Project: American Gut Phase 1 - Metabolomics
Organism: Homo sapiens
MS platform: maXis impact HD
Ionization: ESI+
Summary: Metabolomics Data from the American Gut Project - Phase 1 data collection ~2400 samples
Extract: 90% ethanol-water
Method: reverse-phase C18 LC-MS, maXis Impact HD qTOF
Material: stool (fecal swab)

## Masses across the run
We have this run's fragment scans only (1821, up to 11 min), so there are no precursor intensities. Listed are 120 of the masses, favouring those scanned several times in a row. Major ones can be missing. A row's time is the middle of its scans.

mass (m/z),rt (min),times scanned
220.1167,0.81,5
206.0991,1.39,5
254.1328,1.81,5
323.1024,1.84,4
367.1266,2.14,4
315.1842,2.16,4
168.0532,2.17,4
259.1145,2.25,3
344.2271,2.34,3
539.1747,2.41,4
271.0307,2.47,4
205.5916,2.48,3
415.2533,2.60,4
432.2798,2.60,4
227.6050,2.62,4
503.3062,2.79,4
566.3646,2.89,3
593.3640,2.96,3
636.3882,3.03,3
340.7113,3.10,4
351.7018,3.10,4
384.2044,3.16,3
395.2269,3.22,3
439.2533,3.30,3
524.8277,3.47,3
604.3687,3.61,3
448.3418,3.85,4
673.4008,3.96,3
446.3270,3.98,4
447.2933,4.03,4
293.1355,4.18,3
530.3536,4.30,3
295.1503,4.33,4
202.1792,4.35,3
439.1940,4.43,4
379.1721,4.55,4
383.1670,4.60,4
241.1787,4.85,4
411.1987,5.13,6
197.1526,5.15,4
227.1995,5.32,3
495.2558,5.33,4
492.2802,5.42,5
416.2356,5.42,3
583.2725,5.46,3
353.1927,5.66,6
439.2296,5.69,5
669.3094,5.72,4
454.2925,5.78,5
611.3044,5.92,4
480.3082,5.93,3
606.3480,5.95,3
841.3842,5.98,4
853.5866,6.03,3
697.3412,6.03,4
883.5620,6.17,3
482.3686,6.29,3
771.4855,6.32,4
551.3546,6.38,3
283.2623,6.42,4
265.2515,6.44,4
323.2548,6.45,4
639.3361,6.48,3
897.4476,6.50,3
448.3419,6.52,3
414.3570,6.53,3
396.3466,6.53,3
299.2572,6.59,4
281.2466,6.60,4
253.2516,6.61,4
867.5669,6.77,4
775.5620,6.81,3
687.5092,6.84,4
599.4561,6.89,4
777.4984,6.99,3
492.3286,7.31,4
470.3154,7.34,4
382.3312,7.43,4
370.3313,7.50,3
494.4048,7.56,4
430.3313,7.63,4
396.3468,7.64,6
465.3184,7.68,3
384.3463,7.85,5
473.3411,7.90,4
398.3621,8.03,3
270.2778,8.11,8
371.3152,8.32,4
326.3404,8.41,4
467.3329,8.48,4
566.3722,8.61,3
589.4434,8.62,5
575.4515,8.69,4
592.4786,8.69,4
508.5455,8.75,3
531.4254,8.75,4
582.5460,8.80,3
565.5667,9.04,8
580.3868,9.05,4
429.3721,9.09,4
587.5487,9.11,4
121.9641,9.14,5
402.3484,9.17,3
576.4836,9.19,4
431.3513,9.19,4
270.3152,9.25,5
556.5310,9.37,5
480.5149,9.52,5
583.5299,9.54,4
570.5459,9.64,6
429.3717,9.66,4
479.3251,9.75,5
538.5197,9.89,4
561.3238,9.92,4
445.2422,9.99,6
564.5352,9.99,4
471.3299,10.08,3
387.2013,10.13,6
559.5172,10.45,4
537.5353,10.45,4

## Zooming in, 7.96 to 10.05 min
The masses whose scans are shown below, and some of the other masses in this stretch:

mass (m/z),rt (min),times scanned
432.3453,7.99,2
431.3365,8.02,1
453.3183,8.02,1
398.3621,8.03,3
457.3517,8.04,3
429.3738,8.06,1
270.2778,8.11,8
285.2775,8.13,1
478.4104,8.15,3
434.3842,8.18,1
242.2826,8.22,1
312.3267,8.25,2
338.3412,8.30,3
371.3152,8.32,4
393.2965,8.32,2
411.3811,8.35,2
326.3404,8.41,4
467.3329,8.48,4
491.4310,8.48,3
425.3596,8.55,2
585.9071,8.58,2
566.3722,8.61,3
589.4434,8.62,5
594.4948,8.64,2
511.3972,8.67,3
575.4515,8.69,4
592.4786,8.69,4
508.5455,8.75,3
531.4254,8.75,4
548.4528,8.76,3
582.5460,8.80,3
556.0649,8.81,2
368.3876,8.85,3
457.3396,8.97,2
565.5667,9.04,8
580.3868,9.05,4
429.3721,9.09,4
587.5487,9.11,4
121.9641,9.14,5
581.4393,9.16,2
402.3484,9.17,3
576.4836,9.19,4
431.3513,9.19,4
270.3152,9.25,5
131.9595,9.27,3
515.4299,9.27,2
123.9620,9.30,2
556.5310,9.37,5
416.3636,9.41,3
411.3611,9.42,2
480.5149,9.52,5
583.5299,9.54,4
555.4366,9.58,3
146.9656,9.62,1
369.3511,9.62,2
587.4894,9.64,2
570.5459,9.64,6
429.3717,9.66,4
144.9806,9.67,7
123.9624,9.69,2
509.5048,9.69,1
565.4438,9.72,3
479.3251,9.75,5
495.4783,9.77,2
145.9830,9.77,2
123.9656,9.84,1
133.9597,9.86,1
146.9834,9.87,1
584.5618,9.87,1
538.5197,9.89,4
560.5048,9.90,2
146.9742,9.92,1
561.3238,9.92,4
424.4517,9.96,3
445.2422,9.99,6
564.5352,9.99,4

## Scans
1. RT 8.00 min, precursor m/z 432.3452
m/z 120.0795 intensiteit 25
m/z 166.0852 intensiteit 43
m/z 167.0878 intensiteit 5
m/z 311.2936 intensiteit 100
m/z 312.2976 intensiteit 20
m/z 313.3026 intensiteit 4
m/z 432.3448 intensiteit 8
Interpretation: C27H46NO3+; most likely C27H45NO3 as [M+H]+. No structure assigned. A better scan would help confirm this. Confidence 0.75.
Annotated peaks: m/z 166.0852 C9H12NO2+ | m/z 311.2936 C20H39O2+ | m/z 432.3448 C27H46NO3+ precursor

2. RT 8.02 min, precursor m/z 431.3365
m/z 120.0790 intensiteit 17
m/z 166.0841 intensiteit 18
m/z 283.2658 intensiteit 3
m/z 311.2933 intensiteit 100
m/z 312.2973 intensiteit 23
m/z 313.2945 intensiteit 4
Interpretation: Ranked ion formulas (unconfirmed): C24H47O6+ 0.47.

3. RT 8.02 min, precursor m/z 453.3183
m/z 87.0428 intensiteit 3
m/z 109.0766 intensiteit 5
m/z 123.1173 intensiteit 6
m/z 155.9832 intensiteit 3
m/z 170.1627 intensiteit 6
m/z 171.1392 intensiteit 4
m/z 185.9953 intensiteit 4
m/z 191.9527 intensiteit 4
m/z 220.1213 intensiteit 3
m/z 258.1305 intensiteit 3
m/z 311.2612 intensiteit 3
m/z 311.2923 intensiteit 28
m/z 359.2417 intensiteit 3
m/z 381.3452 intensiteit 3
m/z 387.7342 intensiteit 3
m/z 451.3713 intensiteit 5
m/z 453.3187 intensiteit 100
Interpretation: Ion formula probably C24H46NaO6+. A better scan would help confirm this.

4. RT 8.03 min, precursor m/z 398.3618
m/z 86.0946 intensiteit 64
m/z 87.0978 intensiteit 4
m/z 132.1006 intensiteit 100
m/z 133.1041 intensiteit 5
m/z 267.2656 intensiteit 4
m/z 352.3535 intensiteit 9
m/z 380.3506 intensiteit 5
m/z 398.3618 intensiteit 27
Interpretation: Ion formula C24H48NO3+; adduct and structure open. A better scan would help confirm this.

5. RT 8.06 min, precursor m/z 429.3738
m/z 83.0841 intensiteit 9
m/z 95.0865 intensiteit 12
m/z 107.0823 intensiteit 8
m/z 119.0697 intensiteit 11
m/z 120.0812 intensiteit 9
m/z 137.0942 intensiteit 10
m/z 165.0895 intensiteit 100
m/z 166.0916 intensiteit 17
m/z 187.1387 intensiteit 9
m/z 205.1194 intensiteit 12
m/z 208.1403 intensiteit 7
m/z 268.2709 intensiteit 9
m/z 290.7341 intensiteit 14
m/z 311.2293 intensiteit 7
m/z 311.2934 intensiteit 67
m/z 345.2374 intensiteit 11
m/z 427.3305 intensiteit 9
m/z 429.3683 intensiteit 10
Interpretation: Ion formula probably C29H49O2+. A better scan would help confirm this.

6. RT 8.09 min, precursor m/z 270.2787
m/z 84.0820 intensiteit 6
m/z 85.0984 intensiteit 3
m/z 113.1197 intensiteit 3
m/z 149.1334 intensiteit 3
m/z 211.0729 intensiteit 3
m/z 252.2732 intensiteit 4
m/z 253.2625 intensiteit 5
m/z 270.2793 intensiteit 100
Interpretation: Ion formula probably C17H36NO+. A better scan would help confirm this.

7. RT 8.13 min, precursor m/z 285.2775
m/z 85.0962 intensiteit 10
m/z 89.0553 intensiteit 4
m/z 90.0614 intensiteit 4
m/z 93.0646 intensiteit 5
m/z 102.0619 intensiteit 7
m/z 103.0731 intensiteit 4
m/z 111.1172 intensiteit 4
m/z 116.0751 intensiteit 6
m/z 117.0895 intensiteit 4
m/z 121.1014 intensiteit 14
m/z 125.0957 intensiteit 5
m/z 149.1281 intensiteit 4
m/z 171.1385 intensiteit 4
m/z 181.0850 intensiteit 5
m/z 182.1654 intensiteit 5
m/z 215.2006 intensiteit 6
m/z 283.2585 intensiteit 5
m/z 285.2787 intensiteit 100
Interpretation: Ion formula C18H37O2+; adduct and structure open. A better scan would help confirm this.

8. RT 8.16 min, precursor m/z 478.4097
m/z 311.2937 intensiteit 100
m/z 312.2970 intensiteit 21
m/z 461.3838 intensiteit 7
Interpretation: Ion formula C26H56NO6+; adduct and structure open. Much of the strong signal is not assigned to this ion.

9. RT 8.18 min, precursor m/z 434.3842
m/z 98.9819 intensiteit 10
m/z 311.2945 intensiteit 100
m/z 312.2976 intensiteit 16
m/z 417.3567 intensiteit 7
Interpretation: Ion formula C24H52NO5+; adduct and structure open. Much of the strong signal is not assigned to this ion.

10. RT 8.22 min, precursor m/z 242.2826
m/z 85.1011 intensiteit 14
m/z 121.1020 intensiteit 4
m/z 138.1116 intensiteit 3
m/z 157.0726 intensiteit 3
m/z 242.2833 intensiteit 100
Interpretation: Ion formula C16H36N+; adduct and structure open. A better scan would help confirm this. Confidence 0.91.
Annotated peaks: m/z 85.1011 C6H13+ | m/z 242.2833 C16H36N+ precursor

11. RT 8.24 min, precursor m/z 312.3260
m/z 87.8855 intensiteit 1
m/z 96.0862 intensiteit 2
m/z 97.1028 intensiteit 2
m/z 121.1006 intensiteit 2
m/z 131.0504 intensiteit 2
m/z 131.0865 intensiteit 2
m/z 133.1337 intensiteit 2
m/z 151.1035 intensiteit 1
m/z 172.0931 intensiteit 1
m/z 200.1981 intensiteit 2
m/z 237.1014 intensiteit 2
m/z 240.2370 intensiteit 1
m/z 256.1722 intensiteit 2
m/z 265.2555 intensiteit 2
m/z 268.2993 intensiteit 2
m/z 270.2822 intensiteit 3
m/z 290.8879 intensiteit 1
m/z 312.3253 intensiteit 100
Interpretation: Ion formula probably C20H42NO+. A better scan would help confirm this.

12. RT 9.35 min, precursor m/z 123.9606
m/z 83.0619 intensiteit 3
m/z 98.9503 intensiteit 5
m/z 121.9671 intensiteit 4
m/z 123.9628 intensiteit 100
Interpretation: Likely inorganic or metal-containing ion. Confidence 0.80.

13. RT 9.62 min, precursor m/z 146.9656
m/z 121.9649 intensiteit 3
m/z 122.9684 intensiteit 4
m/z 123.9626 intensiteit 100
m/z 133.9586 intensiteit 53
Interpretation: Likely inorganic or metal-containing ion. Confidence 0.80.

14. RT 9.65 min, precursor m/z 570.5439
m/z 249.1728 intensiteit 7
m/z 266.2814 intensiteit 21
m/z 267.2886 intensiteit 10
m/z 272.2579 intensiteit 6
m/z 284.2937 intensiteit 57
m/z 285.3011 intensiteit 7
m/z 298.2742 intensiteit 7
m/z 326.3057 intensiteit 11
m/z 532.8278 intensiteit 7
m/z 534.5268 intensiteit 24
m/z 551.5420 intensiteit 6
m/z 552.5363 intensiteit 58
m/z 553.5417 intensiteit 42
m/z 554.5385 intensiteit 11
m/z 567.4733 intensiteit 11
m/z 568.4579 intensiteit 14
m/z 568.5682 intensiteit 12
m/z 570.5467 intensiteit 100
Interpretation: Probably Cer 35:0;O3, C35H71NO4, as [M+H]+. Confidence 0.75.
Annotated peaks: m/z 272.2579 C16H34NO2+ | m/z 284.2937 C18H38NO+ | m/z 298.2742 C18H36NO2+ | m/z 326.3057 C20H40NO2+ | m/z 552.5363 C35H70NO3+ | m/z 570.5467 C35H72NO4+ precursor

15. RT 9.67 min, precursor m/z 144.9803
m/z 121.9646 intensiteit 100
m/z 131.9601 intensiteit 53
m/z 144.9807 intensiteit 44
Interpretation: Likely inorganic or metal-containing ion. Confidence 0.80.

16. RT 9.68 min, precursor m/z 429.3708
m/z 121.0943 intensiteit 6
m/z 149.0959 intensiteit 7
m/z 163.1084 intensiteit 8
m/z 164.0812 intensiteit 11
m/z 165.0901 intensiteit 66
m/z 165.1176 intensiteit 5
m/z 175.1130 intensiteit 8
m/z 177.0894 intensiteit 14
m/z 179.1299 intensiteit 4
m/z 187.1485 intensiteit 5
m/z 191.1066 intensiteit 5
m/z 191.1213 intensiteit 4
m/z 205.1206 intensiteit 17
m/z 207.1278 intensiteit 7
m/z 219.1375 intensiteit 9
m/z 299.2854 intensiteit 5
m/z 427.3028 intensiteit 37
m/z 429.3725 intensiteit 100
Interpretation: Ion formula probably C29H49O2+. Confidence 0.59.
Annotated peaks: m/z 149.0959 C10H13O+ | m/z 165.0901 C10H13O2+ | m/z 187.1485 C14H19+ | m/z 191.1066 C12H15O2+ | m/z 205.1206 C13H17O2+ | m/z 219.1375 C14H19O2+ | m/z 429.3725 C29H49O2+ precursor

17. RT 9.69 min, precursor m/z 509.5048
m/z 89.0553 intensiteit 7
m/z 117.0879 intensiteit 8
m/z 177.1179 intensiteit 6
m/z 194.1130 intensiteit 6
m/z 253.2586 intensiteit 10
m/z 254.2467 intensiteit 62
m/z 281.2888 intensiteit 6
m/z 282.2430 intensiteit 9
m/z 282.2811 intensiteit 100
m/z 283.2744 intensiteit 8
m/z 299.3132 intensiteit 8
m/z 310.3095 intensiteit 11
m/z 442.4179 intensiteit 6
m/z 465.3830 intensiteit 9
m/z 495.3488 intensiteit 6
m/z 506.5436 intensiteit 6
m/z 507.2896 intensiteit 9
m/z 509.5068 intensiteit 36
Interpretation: Ion formula probably C32H65N2O2+. A better scan would help confirm this.

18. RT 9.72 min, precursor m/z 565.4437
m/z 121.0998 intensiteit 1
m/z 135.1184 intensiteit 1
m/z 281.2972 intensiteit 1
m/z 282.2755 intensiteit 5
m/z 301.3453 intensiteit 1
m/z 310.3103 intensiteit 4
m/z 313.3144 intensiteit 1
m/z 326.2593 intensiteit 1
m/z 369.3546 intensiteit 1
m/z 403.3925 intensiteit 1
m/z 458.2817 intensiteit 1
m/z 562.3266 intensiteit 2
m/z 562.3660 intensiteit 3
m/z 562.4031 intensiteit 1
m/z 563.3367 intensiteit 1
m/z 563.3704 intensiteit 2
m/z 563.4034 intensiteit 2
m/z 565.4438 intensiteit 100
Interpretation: Ion formula probably C32H62NaO6+. This ion alone may not settle the call.

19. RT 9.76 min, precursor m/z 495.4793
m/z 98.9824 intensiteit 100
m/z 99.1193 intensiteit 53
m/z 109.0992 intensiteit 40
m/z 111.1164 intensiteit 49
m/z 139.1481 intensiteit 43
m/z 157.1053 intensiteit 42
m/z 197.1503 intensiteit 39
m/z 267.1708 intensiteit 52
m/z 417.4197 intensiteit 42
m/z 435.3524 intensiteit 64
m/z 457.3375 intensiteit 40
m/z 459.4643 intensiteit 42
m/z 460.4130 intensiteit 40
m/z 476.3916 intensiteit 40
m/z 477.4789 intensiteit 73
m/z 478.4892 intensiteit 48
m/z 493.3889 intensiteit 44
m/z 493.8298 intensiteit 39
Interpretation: Ion formula probably C32H63O3+. A better scan would help confirm this.

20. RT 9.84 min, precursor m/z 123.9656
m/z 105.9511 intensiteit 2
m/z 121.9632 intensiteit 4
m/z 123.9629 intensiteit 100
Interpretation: Likely inorganic or metal-containing ion. Confidence 0.80.

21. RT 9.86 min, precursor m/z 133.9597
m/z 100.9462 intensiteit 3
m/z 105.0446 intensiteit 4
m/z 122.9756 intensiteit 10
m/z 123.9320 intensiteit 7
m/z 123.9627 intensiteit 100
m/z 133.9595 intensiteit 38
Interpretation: Likely inorganic or metal-containing ion. A better scan would help confirm this. Confidence 0.72.

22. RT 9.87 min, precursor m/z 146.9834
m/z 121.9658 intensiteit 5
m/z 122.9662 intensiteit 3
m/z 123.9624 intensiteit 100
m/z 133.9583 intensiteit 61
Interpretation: Likely inorganic or metal-containing ion. Confidence 0.80.

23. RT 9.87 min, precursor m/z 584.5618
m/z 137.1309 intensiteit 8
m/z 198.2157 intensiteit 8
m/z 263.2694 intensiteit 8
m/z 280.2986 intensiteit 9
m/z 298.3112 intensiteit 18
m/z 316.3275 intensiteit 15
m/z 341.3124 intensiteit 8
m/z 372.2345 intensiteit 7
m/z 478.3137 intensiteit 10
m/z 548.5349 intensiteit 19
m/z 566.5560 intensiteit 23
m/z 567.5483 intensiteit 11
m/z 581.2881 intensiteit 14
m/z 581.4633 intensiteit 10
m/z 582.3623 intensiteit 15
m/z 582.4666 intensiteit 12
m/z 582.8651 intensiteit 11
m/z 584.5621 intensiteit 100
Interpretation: Ion formula probably C36H74NO4+.

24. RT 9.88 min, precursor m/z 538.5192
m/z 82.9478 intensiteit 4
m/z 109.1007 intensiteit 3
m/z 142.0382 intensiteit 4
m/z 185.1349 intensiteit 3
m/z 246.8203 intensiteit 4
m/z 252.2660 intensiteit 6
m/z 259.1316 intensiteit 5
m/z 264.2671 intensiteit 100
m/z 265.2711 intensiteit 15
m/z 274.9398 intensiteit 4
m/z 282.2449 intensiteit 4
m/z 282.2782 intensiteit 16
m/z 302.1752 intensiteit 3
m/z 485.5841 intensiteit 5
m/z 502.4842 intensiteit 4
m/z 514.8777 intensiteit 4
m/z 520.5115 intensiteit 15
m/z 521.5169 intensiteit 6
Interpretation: [M+H]+ of Cer 18:1;O2/16:0, C34H67NO3 (rule-based lipid annotation).
Annotated peaks: m/z 264.2671 C18H34N+ | m/z 282.2782 C18H36NO+

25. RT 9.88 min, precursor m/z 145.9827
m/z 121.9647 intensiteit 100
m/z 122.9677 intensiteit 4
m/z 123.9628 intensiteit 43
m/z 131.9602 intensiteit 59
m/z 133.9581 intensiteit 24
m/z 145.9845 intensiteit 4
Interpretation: Likely inorganic or metal-containing ion. Confidence 0.80.

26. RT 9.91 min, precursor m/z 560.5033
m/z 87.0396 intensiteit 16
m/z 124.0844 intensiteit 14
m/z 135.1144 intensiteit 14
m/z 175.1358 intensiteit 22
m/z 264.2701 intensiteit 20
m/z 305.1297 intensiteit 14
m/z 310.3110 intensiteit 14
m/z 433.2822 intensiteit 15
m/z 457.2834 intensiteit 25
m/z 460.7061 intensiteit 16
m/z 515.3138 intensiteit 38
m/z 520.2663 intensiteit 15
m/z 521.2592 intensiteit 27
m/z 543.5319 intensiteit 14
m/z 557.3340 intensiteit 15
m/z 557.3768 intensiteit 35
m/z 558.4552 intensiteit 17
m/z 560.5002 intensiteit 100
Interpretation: Comes out with scan 24, and the two masses fit one molecule, C34H67NO3, as [M+H]+ there and [M+Na]+ here. Going by this scan only: Ion formula probably C36H66NO3+. A better scan would help confirm this.

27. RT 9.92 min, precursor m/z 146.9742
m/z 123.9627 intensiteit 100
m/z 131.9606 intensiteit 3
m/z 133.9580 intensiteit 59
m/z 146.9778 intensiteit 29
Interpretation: Likely inorganic or metal-containing ion. Confidence 0.80.

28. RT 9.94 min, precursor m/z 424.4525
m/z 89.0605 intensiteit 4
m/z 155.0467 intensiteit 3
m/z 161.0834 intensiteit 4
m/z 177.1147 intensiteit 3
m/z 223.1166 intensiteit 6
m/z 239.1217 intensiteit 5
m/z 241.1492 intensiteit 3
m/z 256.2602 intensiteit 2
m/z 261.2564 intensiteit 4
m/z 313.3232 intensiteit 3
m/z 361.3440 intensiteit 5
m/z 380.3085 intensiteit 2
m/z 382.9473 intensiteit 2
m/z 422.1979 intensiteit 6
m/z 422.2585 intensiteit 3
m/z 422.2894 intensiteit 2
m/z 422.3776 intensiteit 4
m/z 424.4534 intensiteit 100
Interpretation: Ion formula probably C28H58NO+. A better scan would help confirm this.

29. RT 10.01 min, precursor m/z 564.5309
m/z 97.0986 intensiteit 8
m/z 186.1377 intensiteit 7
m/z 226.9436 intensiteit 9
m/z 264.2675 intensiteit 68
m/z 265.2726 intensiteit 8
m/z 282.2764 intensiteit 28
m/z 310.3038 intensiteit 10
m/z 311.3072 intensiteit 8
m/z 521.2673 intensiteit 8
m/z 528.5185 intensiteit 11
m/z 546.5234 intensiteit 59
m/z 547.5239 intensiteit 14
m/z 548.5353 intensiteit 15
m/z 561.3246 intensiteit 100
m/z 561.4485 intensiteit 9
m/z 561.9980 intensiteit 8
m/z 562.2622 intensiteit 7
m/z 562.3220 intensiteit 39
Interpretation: Ion formula C36H70NO3+; adduct and structure open. A better scan would help confirm this.

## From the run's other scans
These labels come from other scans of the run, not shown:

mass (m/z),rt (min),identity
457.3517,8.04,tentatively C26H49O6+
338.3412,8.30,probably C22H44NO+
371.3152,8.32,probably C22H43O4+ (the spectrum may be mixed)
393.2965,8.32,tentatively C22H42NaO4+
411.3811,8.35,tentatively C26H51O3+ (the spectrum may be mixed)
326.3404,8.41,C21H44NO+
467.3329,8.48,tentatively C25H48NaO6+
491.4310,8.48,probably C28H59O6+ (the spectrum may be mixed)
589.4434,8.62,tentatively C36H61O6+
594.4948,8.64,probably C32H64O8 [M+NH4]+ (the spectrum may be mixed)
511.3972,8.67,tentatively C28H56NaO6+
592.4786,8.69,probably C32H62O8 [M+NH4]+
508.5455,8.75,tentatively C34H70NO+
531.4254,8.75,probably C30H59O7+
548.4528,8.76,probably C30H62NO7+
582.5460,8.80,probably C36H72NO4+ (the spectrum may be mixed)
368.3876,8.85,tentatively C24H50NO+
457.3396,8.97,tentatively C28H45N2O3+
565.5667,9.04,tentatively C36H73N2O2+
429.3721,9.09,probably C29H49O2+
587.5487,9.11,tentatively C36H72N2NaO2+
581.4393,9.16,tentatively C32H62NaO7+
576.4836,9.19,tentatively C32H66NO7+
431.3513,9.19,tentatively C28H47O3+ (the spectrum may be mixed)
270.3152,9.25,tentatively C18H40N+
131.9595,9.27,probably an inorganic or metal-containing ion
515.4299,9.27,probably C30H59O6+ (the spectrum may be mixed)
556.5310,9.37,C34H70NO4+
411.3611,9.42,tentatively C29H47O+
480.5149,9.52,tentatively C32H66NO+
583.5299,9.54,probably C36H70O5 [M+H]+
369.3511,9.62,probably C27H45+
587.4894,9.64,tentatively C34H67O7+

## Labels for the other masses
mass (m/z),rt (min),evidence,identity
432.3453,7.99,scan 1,probably C27H45NO3 [M+H]+
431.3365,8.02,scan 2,no label
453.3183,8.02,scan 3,tentatively C24H46NaO6+
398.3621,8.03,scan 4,probably C24H48NO3+
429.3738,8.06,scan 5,tentatively C29H49O2+
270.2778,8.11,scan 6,tentatively C17H36NO+
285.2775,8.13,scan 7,probably C18H37O2+
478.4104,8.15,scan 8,probably C26H56NO6+ (the spectrum may be mixed)
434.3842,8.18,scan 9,probably C24H52NO5+ (the spectrum may be mixed)
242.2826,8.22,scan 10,probably C16H36N+
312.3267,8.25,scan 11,tentatively C20H42NO+
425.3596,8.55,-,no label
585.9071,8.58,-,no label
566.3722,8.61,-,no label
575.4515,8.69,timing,probably [M+H]+ of the molecule that gives 592.4786 (C32H62O8)
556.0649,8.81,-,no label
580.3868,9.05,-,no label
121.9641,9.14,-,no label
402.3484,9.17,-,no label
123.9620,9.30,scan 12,probably an inorganic or metal-containing ion
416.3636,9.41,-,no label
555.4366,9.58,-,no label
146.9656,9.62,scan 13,probably an inorganic or metal-containing ion
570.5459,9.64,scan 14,"likely Cer 35:0;O3, C35H71NO4 [M+H]+"
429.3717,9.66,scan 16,tentatively C29H49O2+
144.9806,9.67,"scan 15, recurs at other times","probably an inorganic or metal-containing ion (perhaps background, or a peak's tail)"
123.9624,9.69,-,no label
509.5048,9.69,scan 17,tentatively C32H65N2O2+
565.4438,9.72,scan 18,tentatively C32H62NaO6+
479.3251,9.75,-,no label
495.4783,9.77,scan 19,tentatively C32H63O3+
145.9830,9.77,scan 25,probably an inorganic or metal-containing ion
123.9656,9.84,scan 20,probably an inorganic or metal-containing ion
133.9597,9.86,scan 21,probably an inorganic or metal-containing ion
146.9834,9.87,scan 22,probably an inorganic or metal-containing ion
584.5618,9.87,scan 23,tentatively C36H74NO4+
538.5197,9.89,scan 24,"Cer 18:1;O2/16:0, C34H67NO3 [M+H]+"
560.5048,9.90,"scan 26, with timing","tentatively C36H66NO3+, though it may just be [M+Na]+ of the molecule that gives 538.5197 (Cer 18:1;O2/16:0)"
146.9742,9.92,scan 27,probably an inorganic or metal-containing ion
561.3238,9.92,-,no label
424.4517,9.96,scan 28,tentatively C28H58NO+
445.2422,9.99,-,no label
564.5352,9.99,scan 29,probably C36H70NO3+

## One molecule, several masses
- At 8.69 min, 2 masses probably come from one molecule, C32H62O8: 592.4786 [M+NH4]+ and 575.4515 [M+H]+.